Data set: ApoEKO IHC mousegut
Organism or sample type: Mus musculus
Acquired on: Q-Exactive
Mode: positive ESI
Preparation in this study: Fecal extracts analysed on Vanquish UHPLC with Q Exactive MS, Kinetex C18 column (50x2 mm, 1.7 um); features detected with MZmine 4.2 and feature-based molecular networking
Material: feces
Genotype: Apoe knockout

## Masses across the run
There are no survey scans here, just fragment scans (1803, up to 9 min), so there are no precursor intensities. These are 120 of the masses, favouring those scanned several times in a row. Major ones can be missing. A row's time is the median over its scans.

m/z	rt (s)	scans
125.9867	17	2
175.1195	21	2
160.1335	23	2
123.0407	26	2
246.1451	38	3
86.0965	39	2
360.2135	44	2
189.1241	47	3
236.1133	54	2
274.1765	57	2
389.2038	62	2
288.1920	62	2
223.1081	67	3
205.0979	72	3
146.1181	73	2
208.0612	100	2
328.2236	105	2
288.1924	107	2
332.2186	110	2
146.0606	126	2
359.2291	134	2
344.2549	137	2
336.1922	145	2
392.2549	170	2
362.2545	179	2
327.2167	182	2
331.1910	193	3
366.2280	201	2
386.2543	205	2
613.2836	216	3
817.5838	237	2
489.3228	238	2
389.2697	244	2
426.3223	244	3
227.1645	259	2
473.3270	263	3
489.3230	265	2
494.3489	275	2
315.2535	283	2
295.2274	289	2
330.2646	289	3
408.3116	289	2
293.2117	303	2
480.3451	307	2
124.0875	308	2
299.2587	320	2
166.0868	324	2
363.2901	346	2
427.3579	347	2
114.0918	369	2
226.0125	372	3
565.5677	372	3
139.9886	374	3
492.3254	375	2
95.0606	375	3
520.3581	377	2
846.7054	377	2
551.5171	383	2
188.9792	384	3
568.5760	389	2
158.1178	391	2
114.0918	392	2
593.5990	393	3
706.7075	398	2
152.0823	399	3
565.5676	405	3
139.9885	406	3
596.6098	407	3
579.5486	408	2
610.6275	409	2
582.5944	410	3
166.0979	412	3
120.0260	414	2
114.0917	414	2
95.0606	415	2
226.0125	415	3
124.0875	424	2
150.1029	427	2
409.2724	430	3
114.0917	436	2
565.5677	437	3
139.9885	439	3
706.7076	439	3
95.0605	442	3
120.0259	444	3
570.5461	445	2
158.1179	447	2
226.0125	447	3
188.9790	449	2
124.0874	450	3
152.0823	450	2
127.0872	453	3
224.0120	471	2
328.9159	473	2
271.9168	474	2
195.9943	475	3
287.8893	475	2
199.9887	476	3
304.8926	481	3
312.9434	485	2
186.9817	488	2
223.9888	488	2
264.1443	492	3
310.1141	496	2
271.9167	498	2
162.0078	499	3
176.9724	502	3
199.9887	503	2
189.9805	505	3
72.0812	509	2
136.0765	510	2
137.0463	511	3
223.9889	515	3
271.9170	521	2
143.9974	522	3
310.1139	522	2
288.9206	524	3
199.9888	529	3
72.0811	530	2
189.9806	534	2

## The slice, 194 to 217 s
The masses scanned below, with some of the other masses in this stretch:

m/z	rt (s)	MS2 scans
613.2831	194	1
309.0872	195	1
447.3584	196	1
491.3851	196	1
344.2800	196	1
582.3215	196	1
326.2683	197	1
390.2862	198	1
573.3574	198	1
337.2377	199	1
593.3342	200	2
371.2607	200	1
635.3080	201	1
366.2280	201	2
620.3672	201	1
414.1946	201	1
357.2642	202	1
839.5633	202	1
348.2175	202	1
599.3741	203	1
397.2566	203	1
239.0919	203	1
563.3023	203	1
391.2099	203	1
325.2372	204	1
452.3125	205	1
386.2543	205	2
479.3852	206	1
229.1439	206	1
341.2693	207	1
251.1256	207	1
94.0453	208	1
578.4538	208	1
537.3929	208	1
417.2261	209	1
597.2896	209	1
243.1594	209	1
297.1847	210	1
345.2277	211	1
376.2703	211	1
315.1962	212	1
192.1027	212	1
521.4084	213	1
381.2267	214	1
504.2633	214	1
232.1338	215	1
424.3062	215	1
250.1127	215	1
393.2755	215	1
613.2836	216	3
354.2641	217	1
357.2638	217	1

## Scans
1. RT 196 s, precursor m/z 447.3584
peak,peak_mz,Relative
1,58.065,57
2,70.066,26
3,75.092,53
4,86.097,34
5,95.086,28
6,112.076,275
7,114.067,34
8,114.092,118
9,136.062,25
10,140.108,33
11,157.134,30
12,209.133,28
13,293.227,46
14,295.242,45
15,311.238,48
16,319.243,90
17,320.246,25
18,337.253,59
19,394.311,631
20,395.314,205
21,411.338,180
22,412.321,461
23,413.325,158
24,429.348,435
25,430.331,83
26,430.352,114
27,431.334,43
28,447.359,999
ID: [M+H-H2O]+ of C27H48N2O4; best candidate, uncertain: 1,3-diaminopropane-CA, CC(CCC(=O)NCCCN)C1CCC2C3C(O)CC4CC(O)CCC4(C)C3CC(O)C12C. Estimated probability 0.60. Class: Steroids and steroid derivatives.
Chance of each structure:
  0.60 1,3-diaminopropane-CA, CC(CCC(=O)NCCCN)C1CCC2C3C(O)CC4CC(O)CCC4(C)C3CC(O)C12C as [M+H-H2O]+
  0.03 CC(CCC(=O)NCCCN)C1CCC2C3CCC4CC(=O)CCC4(C)C3CC(O)C12C as [M+H]+ (in silico)
  0.37 other
Assigned peaks:
  447.359: C27H47N2O3+ (precursor)
  429.348: C27H45N2O2+ (loss of H2O)
  411.338: C27H43N2O+ (loss of 2 H2O)
  394.311: C27H40NO+ (loss of 2 H2O + NH3)
  337.253: C24H33O+
  319.243: C24H31+
  209.133: C16H17+
  157.134: C8H17N2O+
  140.108: C8H14NO+
  114.092: C6H12NO+
  112.076: C6H10NO+
  95.086: C7H11+
  86.097: C5H12N+
  75.092: C3H11N2+
  70.066: C4H8N+
  58.065: C3H8N+

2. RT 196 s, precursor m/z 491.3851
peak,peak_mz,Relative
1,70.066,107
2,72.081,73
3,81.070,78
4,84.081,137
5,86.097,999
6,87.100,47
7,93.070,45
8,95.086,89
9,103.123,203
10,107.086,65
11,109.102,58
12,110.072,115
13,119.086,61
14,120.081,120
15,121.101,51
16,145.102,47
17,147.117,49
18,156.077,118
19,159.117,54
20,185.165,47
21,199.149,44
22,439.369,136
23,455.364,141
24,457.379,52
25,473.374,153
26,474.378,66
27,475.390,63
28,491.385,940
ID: Ion formula probably C29H51N2O4+. Estimated probability 0.79.
Assigned peaks:
  491.385: C29H51N2O4+ (precursor)
  473.374: C29H49N2O3+ (loss of H2O)
  455.364: C29H47N2O2+ (loss of 2 H2O)
  199.149: C15H19+
  185.165: C10H21N2O+
  159.117: C12H15+
  147.117: C11H15+
  145.102: C11H13+
  121.101: C9H13+
  120.081: C8H10N+
  119.086: C9H11+
  109.102: C8H13+
  107.086: C8H11+
  103.123: C5H15N2+
  95.086: C7H11+
  93.070: C7H9+
  86.097: C5H12N+
  84.081: C5H10N+
  81.070: C6H9+
  72.081: C4H10N+
  70.066: C4H8N+

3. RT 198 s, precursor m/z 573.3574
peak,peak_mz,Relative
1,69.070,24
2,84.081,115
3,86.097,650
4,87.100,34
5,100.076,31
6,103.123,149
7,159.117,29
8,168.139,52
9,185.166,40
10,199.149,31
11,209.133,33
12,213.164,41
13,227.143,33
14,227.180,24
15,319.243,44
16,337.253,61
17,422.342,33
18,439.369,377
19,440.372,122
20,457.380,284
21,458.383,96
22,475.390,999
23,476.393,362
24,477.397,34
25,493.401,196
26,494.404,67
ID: Likely formula C29H52N2O7S ([M+H]+, ion C29H53N2O7S+). Estimated probability 0.89. Class: Steroids and steroid derivatives.
Chance of each structure for C29H52N2O7S [M+H]+:
  0.09 CC(CCC(=O)NCCCCCN)C1CCC2C3C(O)CC4CC(OS(=O)(=O)O)CCC4(C)C3CC(O)C12C (in silico)
  0.03 CC(CCC(=O)NCCCCCN)C1CCC2C3C(OS(=O)(=O)O)CC4CC(O)CCC4(C)C3CC(O)C12C (in silico)
  0.03 CC(CCC(=O)NCCCCCN)C1CCC2C3C(O)CC4CC(O)CCC4(C)C3CC(OS(=O)(=O)O)C12C (in silico)
  0.85 other
Assigned peaks:
  493.401: C29H53N2O4+ (loss of SO3)
  475.390: C29H51N2O3+ (loss of H2O4S)
  337.253: C16H37N2O3S+
  319.243: C16H35N2O2S+
  213.164: C16H21+
  185.166: C10H21N2O+
  168.139: C10H18NO+
  103.123: C5H15N2+
  86.097: C5H12N+
  84.081: C5H10N+

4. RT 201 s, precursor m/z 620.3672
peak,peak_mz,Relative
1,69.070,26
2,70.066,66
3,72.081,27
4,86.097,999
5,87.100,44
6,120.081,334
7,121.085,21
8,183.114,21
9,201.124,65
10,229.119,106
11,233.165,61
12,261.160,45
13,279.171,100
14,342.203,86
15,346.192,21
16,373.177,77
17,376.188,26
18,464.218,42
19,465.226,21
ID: Likely formula C31H49N5O8 ([M+H]+, ion C31H50N5O8+). Estimated probability 0.97. Class: Carboxylic acids and derivatives.
Assigned peaks:
  373.177: C20H25N2O5+
  342.203: C16H28N3O5+
  279.171: C15H23N2O3+
  261.160: C15H21N2O2+
  233.165: C14H21N2O+
  229.119: C10H17N2O4+
  201.124: C9H17N2O3+
  120.081: C8H10N+
  86.097: C5H12N+
  70.066: C4H8N+

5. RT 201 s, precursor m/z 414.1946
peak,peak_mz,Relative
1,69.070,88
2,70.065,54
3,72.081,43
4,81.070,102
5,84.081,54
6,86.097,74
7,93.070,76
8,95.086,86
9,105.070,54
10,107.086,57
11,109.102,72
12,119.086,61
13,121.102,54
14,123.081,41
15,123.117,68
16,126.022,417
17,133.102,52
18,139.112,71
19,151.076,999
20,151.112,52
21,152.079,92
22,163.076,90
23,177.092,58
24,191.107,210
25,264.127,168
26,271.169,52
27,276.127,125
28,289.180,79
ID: Likely formula C20H31NO6S ([M+H]+, ion C20H32NO6S+). Estimated probability 0.96. Class: Benzopyrans.
Chance of each structure for C20H31NO6S [M+H]+:
  0.21 Cc1c(O)cc2c(c1C)OC(C)(CCCC(C)C(=O)NCCS(=O)(=O)O)CC2 (in silico)
  0.79 other
Assigned peaks:
  289.180: C18H25O3+
  276.127: C12H22NO4S+
  271.169: C18H23O2+
  264.127: C11H22NO4S+
  191.107: C12H15O2+
  177.092: C11H13O2+
  163.076: C10H11O2+
  151.112: C10H15O+
  151.076: C9H11O2+
  139.112: C9H15O+
  133.102: C10H13+
  126.022: C2H8NO3S+
  123.117: C9H15+
  123.081: C8H11O+
  121.102: C9H13+
  119.086: C9H11+
  109.102: C8H13+
  107.086: C8H11+
  105.070: C8H9+
  95.086: C7H11+
  93.070: C7H9+
  86.097: C5H12N+
  84.081: C5H10N+
  81.070: C6H9+
  72.081: C4H10N+
  70.065: C4H8N+
  69.070: C5H9+

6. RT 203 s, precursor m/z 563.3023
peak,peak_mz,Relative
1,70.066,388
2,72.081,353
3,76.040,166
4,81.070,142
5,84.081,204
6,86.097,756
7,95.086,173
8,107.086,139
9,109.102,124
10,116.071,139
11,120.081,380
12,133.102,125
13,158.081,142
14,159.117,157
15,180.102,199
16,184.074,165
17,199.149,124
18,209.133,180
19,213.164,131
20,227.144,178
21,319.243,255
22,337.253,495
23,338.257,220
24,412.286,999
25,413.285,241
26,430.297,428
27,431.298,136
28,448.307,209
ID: Ion formula probably C26H47N2O9S+. This scan alone may not settle the call. Estimated probability 0.73.
Chance of each structure for C26H43NO9S [M+NH4]+:
  0.17 CC(CCC(=O)NCC(=O)O)C1CCC2C3C(O)CC4CC(OS(=O)(=O)O)CCC4(C)C3CC(O)C12C
  0.05 CC(CCC(=O)NCC(=O)O)C1CCC2C3C(OS(=O)(=O)O)CC4CC(O)CCC4(C)C3CC(O)C12C
  0.78 other
Assigned peaks:
  413.285: C22H41N2O3S+
  227.144: C16H19O+
  213.164: C16H21+
  199.149: C15H19+
  180.102: C10H14NO2+
  159.117: C12H15+
  158.081: C7H12NO3+
  133.102: C10H13+
  120.081: C8H10N+
  116.071: C5H10NO2+
  109.102: C8H13+
  107.086: C8H11+
  95.086: C7H11+
  86.097: C5H12N+
  84.081: C5H10N+
  81.070: C6H9+
  76.040: C2H6NO2+
  72.081: C4H10N+
  70.066: C4H8N+

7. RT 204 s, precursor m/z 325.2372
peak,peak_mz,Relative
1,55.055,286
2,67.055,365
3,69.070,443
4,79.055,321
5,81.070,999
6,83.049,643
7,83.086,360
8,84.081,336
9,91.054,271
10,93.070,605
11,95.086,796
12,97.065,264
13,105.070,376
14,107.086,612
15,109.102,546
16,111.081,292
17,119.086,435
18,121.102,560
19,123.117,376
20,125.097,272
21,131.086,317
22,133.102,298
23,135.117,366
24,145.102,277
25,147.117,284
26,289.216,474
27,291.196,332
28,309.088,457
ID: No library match. No formula scored well. Mass differences fit 2 H2O to 289.216. Fragments with one fitting formula: 147.117 C11H15+, 135.117 C10H15+, 133.102 C10H13+, 125.097 C8H13O+, 123.117 C9H15+, 121.102 C9H13+, 119.086 C9H11+, 111.081 C7H11O+, 109.102 C8H13+, 107.086 C8H11+, 105.070 C8H9+, 97.065 C6H9O+, 95.086 C7H11+, 93.070 C7H9+, 91.054 C7H7+, 84.081 C5H10N+, 83.086 C6H11+, 83.049 C5H7O+, 81.070 C6H9+, 79.055 C6H7+, 69.070 C5H9+, 67.055 C5H7+, 55.055 C4H7+. Often a marker: 91.054 (benzyl or tropylium), 84.081 (lysine or pipecolate immonium); isomers are possible.

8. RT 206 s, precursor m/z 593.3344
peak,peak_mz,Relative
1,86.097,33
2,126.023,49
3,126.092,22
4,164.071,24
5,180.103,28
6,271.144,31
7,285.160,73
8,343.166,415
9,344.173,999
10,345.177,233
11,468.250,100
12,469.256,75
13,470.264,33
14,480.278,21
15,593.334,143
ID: [M+H]+ of C33H44N4O6; best candidate, uncertain: Urobilinogen, CCC1=C(C)C(Cc2[nH]c(Cc3[nH]c(CC4NC(=O)C(C)=C4CC)c(C)c3CCC(=O)O)c(CCC(=O)O)c2C)NC1=O. Estimated probability 0.53. Class: Tetrapyrroles and derivatives.
Chance of each structure for C33H44N4O6 [M+H]+:
  0.53 Urobilinogen, CCC1=C(C)C(Cc2[nH]c(Cc3[nH]c(CC4NC(=O)C(C)=C4CC)c(C)c3CCC(=O)O)c(CCC(=O)O)c2C)NC1=O
  0.08 CCC=C(C)C(CC1=NC(=Cc2[nH]c(CC3NC(=O)C(C)=C3CC)c(C)c2CCC(=O)O)C(CCC(=O)O)=C1C)NC=O
  0.04 CCC1=C(C)C(Cc2[nH]c(Cc3[nH]c(CC4NC(=O)C(CC)=C4C)c(C)c3CCC(=O)O)c(CCC(=O)O)c2C)NC1=O
  0.35 other
Assigned peaks:
  593.334: C33H45N4O6+ (precursor)
  468.250: C26H34N3O5+
  344.173: C19H24N2O4+•
  343.166: C19H23N2O4+
  285.160: C17H21N2O2+

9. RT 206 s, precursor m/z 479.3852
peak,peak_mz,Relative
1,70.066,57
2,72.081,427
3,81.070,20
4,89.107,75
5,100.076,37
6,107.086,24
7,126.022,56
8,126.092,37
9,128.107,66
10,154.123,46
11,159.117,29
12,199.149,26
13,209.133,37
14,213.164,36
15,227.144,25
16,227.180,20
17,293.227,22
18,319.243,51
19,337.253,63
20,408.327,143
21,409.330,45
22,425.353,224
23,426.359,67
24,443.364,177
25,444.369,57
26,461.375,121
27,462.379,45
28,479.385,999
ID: [M+H]+ of C28H50N2O4. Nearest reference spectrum Putrescine-CA, CC(CCC(=O)NCCCCN)C1CCC2C3C(O)CC4CC(O)CCC4(C)C3CC(O)C12C; the fit is partial, so an isomer is as likely.
Assigned peaks:
  479.385: C28H51N2O4+ (precursor)
  461.375: C28H49N2O3+ (loss of H2O)
  443.364: C28H47N2O2+ (loss of 2 H2O)
  425.353: C28H45N2O+ (loss of 3 H2O)
  408.327: C28H42NO+
  227.180: C17H23+
  227.144: C16H19O+
  213.164: C16H21+
  209.133: C16H17+
  199.149: C15H19+
  159.117: C12H15+
  154.123: C9H16NO+
  128.107: C7H14NO+
  126.092: C7H12NO+
  107.086: C8H11+
  100.076: C5H10NO+
  89.107: C4H13N2+
  72.081: C4H10N+

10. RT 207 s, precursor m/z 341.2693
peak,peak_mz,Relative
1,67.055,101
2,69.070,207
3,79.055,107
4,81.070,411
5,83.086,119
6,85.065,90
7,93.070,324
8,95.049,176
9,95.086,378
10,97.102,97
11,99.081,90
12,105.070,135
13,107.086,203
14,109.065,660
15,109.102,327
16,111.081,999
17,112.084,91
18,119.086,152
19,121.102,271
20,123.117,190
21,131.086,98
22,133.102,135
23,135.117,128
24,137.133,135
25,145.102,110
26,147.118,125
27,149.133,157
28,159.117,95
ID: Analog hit: FA 18:2;O | [M+H]+ | delta +44.0262 | +C2H4O. Ion C20H37O4+, neutral C20H36O4. The formula is firmer than the structure.
Assigned peaks:
  159.117: C12H15+
  149.133: C11H17+
  147.118: C11H15+
  145.102: C11H13+
  137.133: C10H17+
  135.117: C10H15+
  133.102: C10H13+
  131.086: C10H11+
  123.117: C9H15+
  121.102: C9H13+
  119.086: C9H11+
  111.081: C7H11O+
  109.102: C8H13+
  107.086: C8H11+
  105.070: C8H9+
  99.081: C6H11O+
  97.102: C7H13+
  95.086: C7H11+
  93.070: C7H9+
  85.065: C5H9O+
  83.086: C6H11+
  81.070: C6H9+
  79.055: C6H7+
  69.070: C5H9+
  67.055: C5H7+

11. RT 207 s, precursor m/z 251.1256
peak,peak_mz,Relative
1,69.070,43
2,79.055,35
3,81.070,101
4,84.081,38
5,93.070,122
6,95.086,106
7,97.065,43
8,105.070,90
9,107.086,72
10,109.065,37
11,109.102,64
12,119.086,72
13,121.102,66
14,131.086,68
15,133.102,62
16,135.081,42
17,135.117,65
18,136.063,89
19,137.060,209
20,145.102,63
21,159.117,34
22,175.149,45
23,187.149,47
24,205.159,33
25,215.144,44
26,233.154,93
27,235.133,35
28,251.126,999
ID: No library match. Formula candidates: C10H15N6O2+ 0.22. Fragments with one fitting formula: 136.063 C5H6N5+, 135.117 C10H15+, 121.102 C9H13+, 109.102 C8H13+, 109.065 C7H9O+, 107.086 C8H11+, 97.065 C6H9O+, 95.086 C7H11+, 93.070 C7H9+, 84.081 C5H10N+, 81.070 C6H9+, 79.055 C6H7+, 69.070 C5H9+. Often a marker: 136.063 (protonated adenine), 84.081 (lysine or pipecolate immonium); isomers are possible.

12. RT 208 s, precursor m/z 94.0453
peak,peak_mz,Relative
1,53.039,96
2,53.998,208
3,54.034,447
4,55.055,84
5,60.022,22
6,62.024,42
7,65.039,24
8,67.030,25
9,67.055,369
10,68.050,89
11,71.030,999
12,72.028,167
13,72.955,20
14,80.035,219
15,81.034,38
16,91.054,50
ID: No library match. No formula scored well.

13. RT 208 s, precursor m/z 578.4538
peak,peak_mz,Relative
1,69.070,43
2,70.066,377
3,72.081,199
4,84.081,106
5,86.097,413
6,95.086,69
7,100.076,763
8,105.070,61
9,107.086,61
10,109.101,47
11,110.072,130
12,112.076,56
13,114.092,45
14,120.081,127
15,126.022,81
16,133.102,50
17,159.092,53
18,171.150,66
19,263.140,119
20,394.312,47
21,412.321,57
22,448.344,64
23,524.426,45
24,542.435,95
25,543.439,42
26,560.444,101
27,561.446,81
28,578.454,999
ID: Likely formula C33H59N3O5 ([M+H]+, ion C33H60N3O5+). Estimated probability 0.94. Class: Steroids and steroid derivatives.
Chance of each structure for C33H59N3O5 [M+H]+:
  0.12 CC(=O)NCCCCNCCCNC(=O)CCC(C)C1CCC2C3C(O)C(O)C4CC(O)CCC4(C)C3CCC12C
  0.09 N-acetyl-spermidine-CA, CC(=O)NCCCCNCCCNC(=O)CCC(C)C1CCC2C3C(O)CC4CC(O)CCC4(C)C3CC(O)C12C
  0.03 CC(=O)NCCCNCCCCNC(=O)CCC(C)C1CCC2C3C(O)CC4CC(O)CCC4(C)C3CC(O)C12C (in silico)
  0.76 other
Assigned peaks:
  578.454: C33H60N3O5+ (precursor)
  560.444: C33H58N3O4+ (loss of H2O)
  542.435: C33H56N3O3+ (loss of 2 H2O)
  448.344: C27H46NO4+
  263.140: C14H19N2O3+
  171.150: C9H19N2O+
  159.092: C10H11N2+
  133.102: C10H13+
  120.081: C8H10N+
  114.092: C6H12NO+
  112.076: C6H10NO+
  110.072: C5H8N3+
  109.101: C8H13+
  107.086: C8H11+
  105.070: C8H9+
  100.076: C5H10NO+
  95.086: C7H11+
  86.097: C5H12N+
  84.081: C5H10N+
  72.081: C4H10N+
  70.066: C4H8N+
  69.070: C5H9+

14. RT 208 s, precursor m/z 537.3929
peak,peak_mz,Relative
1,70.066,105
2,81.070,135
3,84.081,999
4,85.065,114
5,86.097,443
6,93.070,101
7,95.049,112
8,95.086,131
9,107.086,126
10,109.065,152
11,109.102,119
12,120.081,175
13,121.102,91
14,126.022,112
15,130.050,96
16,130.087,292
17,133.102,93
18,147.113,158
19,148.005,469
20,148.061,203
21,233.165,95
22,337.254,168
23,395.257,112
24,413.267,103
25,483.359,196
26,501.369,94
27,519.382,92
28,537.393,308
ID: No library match. No formula scored well. Fragments with one fitting formula: 148.061 C5H10NO4+, 147.113 C6H15N2O2+, 133.102 C10H13+, 130.087 C6H12NO2+, 130.050 C5H8NO3+, 121.102 C9H13+, 120.081 C8H10N+, 109.102 C8H13+, 109.065 C7H9O+, 107.086 C8H11+, 95.086 C7H11+, 95.049 C6H7O+, 93.070 C7H9+, 86.097 C5H12N+, 85.065 C5H9O+, 84.081 C5H10N+, 81.070 C6H9+, 70.066 C4H8N+. Often a marker: 120.081 (phenylalanine immonium), 86.097 (leucine or isoleucine immonium), 84.081 (lysine or pipecolate immonium); isomers are possible.

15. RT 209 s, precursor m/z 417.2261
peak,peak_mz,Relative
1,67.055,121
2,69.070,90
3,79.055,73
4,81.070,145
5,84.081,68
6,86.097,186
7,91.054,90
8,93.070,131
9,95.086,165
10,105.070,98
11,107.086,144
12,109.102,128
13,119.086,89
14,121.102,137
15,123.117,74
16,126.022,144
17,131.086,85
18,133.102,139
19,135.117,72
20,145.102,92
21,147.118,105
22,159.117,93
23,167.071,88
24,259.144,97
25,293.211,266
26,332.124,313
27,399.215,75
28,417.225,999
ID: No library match. No formula scored well. Fragments with one fitting formula: 159.117 C12H15+, 147.118 C11H15+, 145.102 C11H13+, 135.117 C10H15+, 133.102 C10H13+, 131.086 C10H11+, 123.117 C9H15+, 121.102 C9H13+, 119.086 C9H11+, 109.102 C8H13+, 107.086 C8H11+, 105.070 C8H9+, 95.086 C7H11+, 93.070 C7H9+, 91.054 C7H7+, 86.097 C5H12N+, 84.081 C5H10N+, 81.070 C6H9+, 79.055 C6H7+, 69.070 C5H9+, 67.055 C5H7+. Often a marker: 91.054 (benzyl or tropylium), 86.097 (leucine or isoleucine immonium), 84.081 (lysine or pipecolate immonium); isomers are possible.

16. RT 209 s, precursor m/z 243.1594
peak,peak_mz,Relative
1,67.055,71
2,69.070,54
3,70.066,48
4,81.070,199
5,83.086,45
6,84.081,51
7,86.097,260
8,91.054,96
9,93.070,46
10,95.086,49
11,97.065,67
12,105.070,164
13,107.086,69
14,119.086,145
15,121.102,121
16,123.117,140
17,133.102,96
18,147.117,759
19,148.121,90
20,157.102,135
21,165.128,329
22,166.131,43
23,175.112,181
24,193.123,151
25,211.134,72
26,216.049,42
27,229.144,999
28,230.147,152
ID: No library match. No formula scored well. Fragments with one fitting formula: 165.128 C11H17O+, 123.117 C9H15+, 121.102 C9H13+, 107.086 C8H11+, 97.065 C6H9O+, 86.097 C5H12N+, 84.081 C5H10N+, 81.070 C6H9+, 69.070 C5H9+, 67.055 C5H7+. Often a marker: 86.097 (leucine or isoleucine immonium); isomers are possible.

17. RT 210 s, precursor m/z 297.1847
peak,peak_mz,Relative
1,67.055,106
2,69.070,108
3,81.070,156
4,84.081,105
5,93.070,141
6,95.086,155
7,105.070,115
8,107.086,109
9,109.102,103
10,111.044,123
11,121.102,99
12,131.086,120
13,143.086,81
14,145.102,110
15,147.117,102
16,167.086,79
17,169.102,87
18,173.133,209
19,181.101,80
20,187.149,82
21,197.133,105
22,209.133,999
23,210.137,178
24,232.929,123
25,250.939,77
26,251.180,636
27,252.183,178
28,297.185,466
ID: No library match. No formula scored well. Mass differences fit CH2O2 to 251.180. Fragments with one fitting formula: 173.133 C13H17+, 169.102 C13H13+, 167.086 C13H11+, 147.117 C11H15+, 145.102 C11H13+, 143.086 C11H11+, 131.086 C10H11+, 121.102 C9H13+, 111.044 C6H7O2+, 109.102 C8H13+, 107.086 C8H11+, 105.070 C8H9+, 95.086 C7H11+, 93.070 C7H9+, 84.081 C5H10N+, 81.070 C6H9+, 69.070 C5H9+, 67.055 C5H7+.

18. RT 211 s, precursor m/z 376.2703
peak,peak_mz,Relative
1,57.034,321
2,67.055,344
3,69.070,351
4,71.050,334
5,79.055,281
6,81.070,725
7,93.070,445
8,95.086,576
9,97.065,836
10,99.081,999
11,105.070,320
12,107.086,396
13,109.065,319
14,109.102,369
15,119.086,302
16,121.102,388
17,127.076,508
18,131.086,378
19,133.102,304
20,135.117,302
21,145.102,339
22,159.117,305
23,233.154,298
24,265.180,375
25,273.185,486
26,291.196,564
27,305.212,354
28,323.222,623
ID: Likely formula C19H34O6 ([M+NH4]+, ion C19H38NO6+). Estimated probability 0.99.
Assigned peaks:
  323.222: C19H31O4+ (loss of 2 H2O + NH3)
  305.212: C19H29O3+
  291.196: C18H27O3+
  273.185: C18H25O2+
  265.180: C16H25O3+
  159.117: C12H15+
  145.102: C11H13+
  135.117: C10H15+
  133.102: C10H13+
  131.086: C10H11+
  127.076: C7H11O2+
  121.102: C9H13+
  119.086: C9H11+
  109.102: C8H13+
  109.065: C7H9O+
  107.086: C8H11+
  105.070: C8H9+
  99.081: C6H11O+
  97.065: C6H9O+
  95.086: C7H11+
  93.070: C7H9+
  81.070: C6H9+
  79.055: C6H7+
  71.050: C4H7O+
  69.070: C5H9+
  67.055: C5H7+
  57.034: C3H5O+

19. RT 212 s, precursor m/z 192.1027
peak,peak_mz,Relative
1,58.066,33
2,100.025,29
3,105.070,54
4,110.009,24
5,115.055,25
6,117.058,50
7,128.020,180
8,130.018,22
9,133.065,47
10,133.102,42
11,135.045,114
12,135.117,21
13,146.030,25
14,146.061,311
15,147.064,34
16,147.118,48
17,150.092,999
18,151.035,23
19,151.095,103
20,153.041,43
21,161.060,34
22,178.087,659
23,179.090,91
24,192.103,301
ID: Ion formula C11H14NO2+; adduct and structure open. Estimated probability 1.00. Class: Pyridines and derivatives.
Assigned peaks:
  192.103: C11H14NO2+ (precursor)
  178.087: C10H12NO2+ (loss of CH2)
  150.092: C9H12NO+ (loss of C2H2O)
  146.061: C9H8NO+ (loss of C2H6O)
  135.045: C8H7O2+ (loss of C3H7N)
  133.102: C10H13+ (loss of CHNO2)
  133.065: C9H9O+ (loss of C2H5NO)
  105.070: C8H9+ (loss of C3H5NO2)

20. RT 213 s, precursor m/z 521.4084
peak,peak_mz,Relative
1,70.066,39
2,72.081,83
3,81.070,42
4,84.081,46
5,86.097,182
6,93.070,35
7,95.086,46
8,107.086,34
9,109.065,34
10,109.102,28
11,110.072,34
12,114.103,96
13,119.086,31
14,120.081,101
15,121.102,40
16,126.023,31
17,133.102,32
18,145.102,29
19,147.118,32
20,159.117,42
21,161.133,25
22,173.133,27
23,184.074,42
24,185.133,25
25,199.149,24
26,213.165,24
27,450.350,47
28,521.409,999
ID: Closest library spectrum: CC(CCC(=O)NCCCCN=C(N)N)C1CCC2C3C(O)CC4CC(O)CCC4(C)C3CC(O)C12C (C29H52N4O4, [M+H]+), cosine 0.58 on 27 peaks; too weak to name it. No formula scored well. Fragments with one fitting formula: 173.133 C13H17+, 161.133 C12H17+, 159.117 C12H15+, 147.118 C11H15+, 145.102 C11H13+, 133.102 C10H13+, 121.102 C9H13+, 120.081 C8H10N+, 119.086 C9H11+, 114.103 C5H12N3+, 110.072 C5H8N3+, 109.102 C8H13+, 109.065 C7H9O+, 107.086 C8H11+, 95.086 C7H11+, 93.070 C7H9+, 86.097 C5H12N+, 84.081 C5H10N+, 81.070 C6H9+, 72.081 C4H10N+, 70.066 C4H8N+. Often a marker: 120.081 (phenylalanine immonium), 110.072 (histidine immonium), 84.081 (lysine or pipecolate immonium); isomers are possible.

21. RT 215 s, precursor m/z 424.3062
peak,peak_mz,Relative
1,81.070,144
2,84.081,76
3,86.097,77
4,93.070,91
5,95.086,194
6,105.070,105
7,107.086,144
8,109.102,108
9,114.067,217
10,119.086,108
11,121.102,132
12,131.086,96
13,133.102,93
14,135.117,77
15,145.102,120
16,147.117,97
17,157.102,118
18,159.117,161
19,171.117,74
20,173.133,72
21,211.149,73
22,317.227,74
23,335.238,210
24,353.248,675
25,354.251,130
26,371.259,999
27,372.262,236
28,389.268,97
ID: Ion formula C24H42NO5+; adduct and structure open. Estimated probability 1.00. Class: Steroids and steroid derivatives.
Assigned peaks:
  371.259: C24H35O3+ (loss of 2 H2O + NH3)
  353.248: C24H33O2+
  335.238: C24H31O+
  211.149: C16H19+
  173.133: C13H17+
  171.117: C13H15+
  159.117: C12H15+
  157.102: C12H13+
  147.117: C11H15+
  145.102: C11H13+
  135.117: C10H15+
  133.102: C10H13+
  131.086: C10H11+
  121.102: C9H13+
  119.086: C9H11+
  109.102: C8H13+
  107.086: C8H11+
  105.070: C8H9+
  95.086: C7H11+
  93.070: C7H9+
  81.070: C6H9+

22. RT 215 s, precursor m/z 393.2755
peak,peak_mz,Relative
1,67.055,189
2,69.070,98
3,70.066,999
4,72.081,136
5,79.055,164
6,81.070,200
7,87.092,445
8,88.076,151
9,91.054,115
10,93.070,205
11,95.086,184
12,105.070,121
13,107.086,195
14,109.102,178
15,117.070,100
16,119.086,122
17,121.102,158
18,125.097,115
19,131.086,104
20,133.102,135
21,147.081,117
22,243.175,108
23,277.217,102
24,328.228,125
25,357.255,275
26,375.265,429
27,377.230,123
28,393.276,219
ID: Ion formula C22H37N2O4+; adduct and structure open. Estimated probability 0.99.
Assigned peaks:
  393.276: C22H37N2O4+ (precursor)
  375.265: C22H35N2O3+ (loss of H2O)
  357.255: C22H33N2O2+ (loss of 2 H2O)
  328.228: C21H30NO2+
  277.217: C18H29O2+
  243.175: C17H23O+
  147.081: C10H11O+
  133.102: C10H13+
  131.086: C10H11+
  125.097: C8H13O+
  121.102: C9H13+
  119.086: C9H11+
  117.070: C9H9+
  109.102: C8H13+
  107.086: C8H11+
  105.070: C8H9+
  95.086: C7H11+
  93.070: C7H9+
  91.054: C7H7+
  88.076: C4H10NO+
  87.092: C4H11N2+
  81.070: C6H9+
  79.055: C6H7+
  72.081: C4H10N+
  70.066: C4H8N+
  69.070: C5H9+
  67.055: C5H7+

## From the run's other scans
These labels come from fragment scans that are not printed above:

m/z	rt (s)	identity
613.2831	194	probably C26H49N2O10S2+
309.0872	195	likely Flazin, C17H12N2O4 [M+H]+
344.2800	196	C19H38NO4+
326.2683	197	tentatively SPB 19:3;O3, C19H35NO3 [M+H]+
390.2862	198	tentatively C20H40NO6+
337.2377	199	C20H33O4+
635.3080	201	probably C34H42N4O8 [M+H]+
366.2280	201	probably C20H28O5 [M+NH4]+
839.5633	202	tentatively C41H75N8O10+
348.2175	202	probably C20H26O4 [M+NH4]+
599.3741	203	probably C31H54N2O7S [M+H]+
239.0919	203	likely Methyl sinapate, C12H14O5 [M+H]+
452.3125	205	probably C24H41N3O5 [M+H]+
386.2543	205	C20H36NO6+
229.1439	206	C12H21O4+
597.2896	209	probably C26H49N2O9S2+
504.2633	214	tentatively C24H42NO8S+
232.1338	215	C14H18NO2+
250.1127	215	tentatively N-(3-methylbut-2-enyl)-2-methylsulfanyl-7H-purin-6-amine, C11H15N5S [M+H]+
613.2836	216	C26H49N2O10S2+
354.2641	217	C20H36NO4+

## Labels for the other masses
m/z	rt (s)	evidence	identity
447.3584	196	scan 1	tentatively 1,3-diaminopropane-CA, C27H48N2O4 [M+H-H2O]+
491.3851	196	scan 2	tentatively C29H51N2O4+
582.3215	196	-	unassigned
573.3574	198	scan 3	probably C29H52N2O7S [M+H]+
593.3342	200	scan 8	tentatively Urobilinogen, C33H44N4O6 [M+H]+
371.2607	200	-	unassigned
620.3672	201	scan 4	probably C31H49N5O8 [M+H]+
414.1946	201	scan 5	probably C20H31NO6S [M+H]+
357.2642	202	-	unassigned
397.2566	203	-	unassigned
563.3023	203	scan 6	tentatively C26H47N2O9S+
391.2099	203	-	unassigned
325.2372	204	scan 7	unassigned
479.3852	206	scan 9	tentatively Putrescine-CA or an isomer, C28H50N2O4 [M+H]+
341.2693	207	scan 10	probably C20H36O4 [M+H]+
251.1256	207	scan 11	unassigned
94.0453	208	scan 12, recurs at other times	unassigned (perhaps background, or a peak's tail)
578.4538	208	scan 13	probably C33H59N3O5 [M+H]+
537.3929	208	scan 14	unassigned
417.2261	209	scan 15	unassigned
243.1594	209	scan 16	unassigned
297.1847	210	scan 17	unassigned
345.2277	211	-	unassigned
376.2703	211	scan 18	probably C19H34O6 [M+NH4]+
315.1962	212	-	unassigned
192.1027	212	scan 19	C11H14NO2+
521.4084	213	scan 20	unassigned
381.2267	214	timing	probably [M+Na]+ of the molecule that gives 376.2703 (C19H34O6)
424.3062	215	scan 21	C24H42NO5+
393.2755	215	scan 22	C22H37N2O4+
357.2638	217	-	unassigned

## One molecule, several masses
- At 211 s, 2 masses probably come from one molecule, C19H34O6: 376.2703 [M+NH4]+ and 381.2267 [M+Na]+.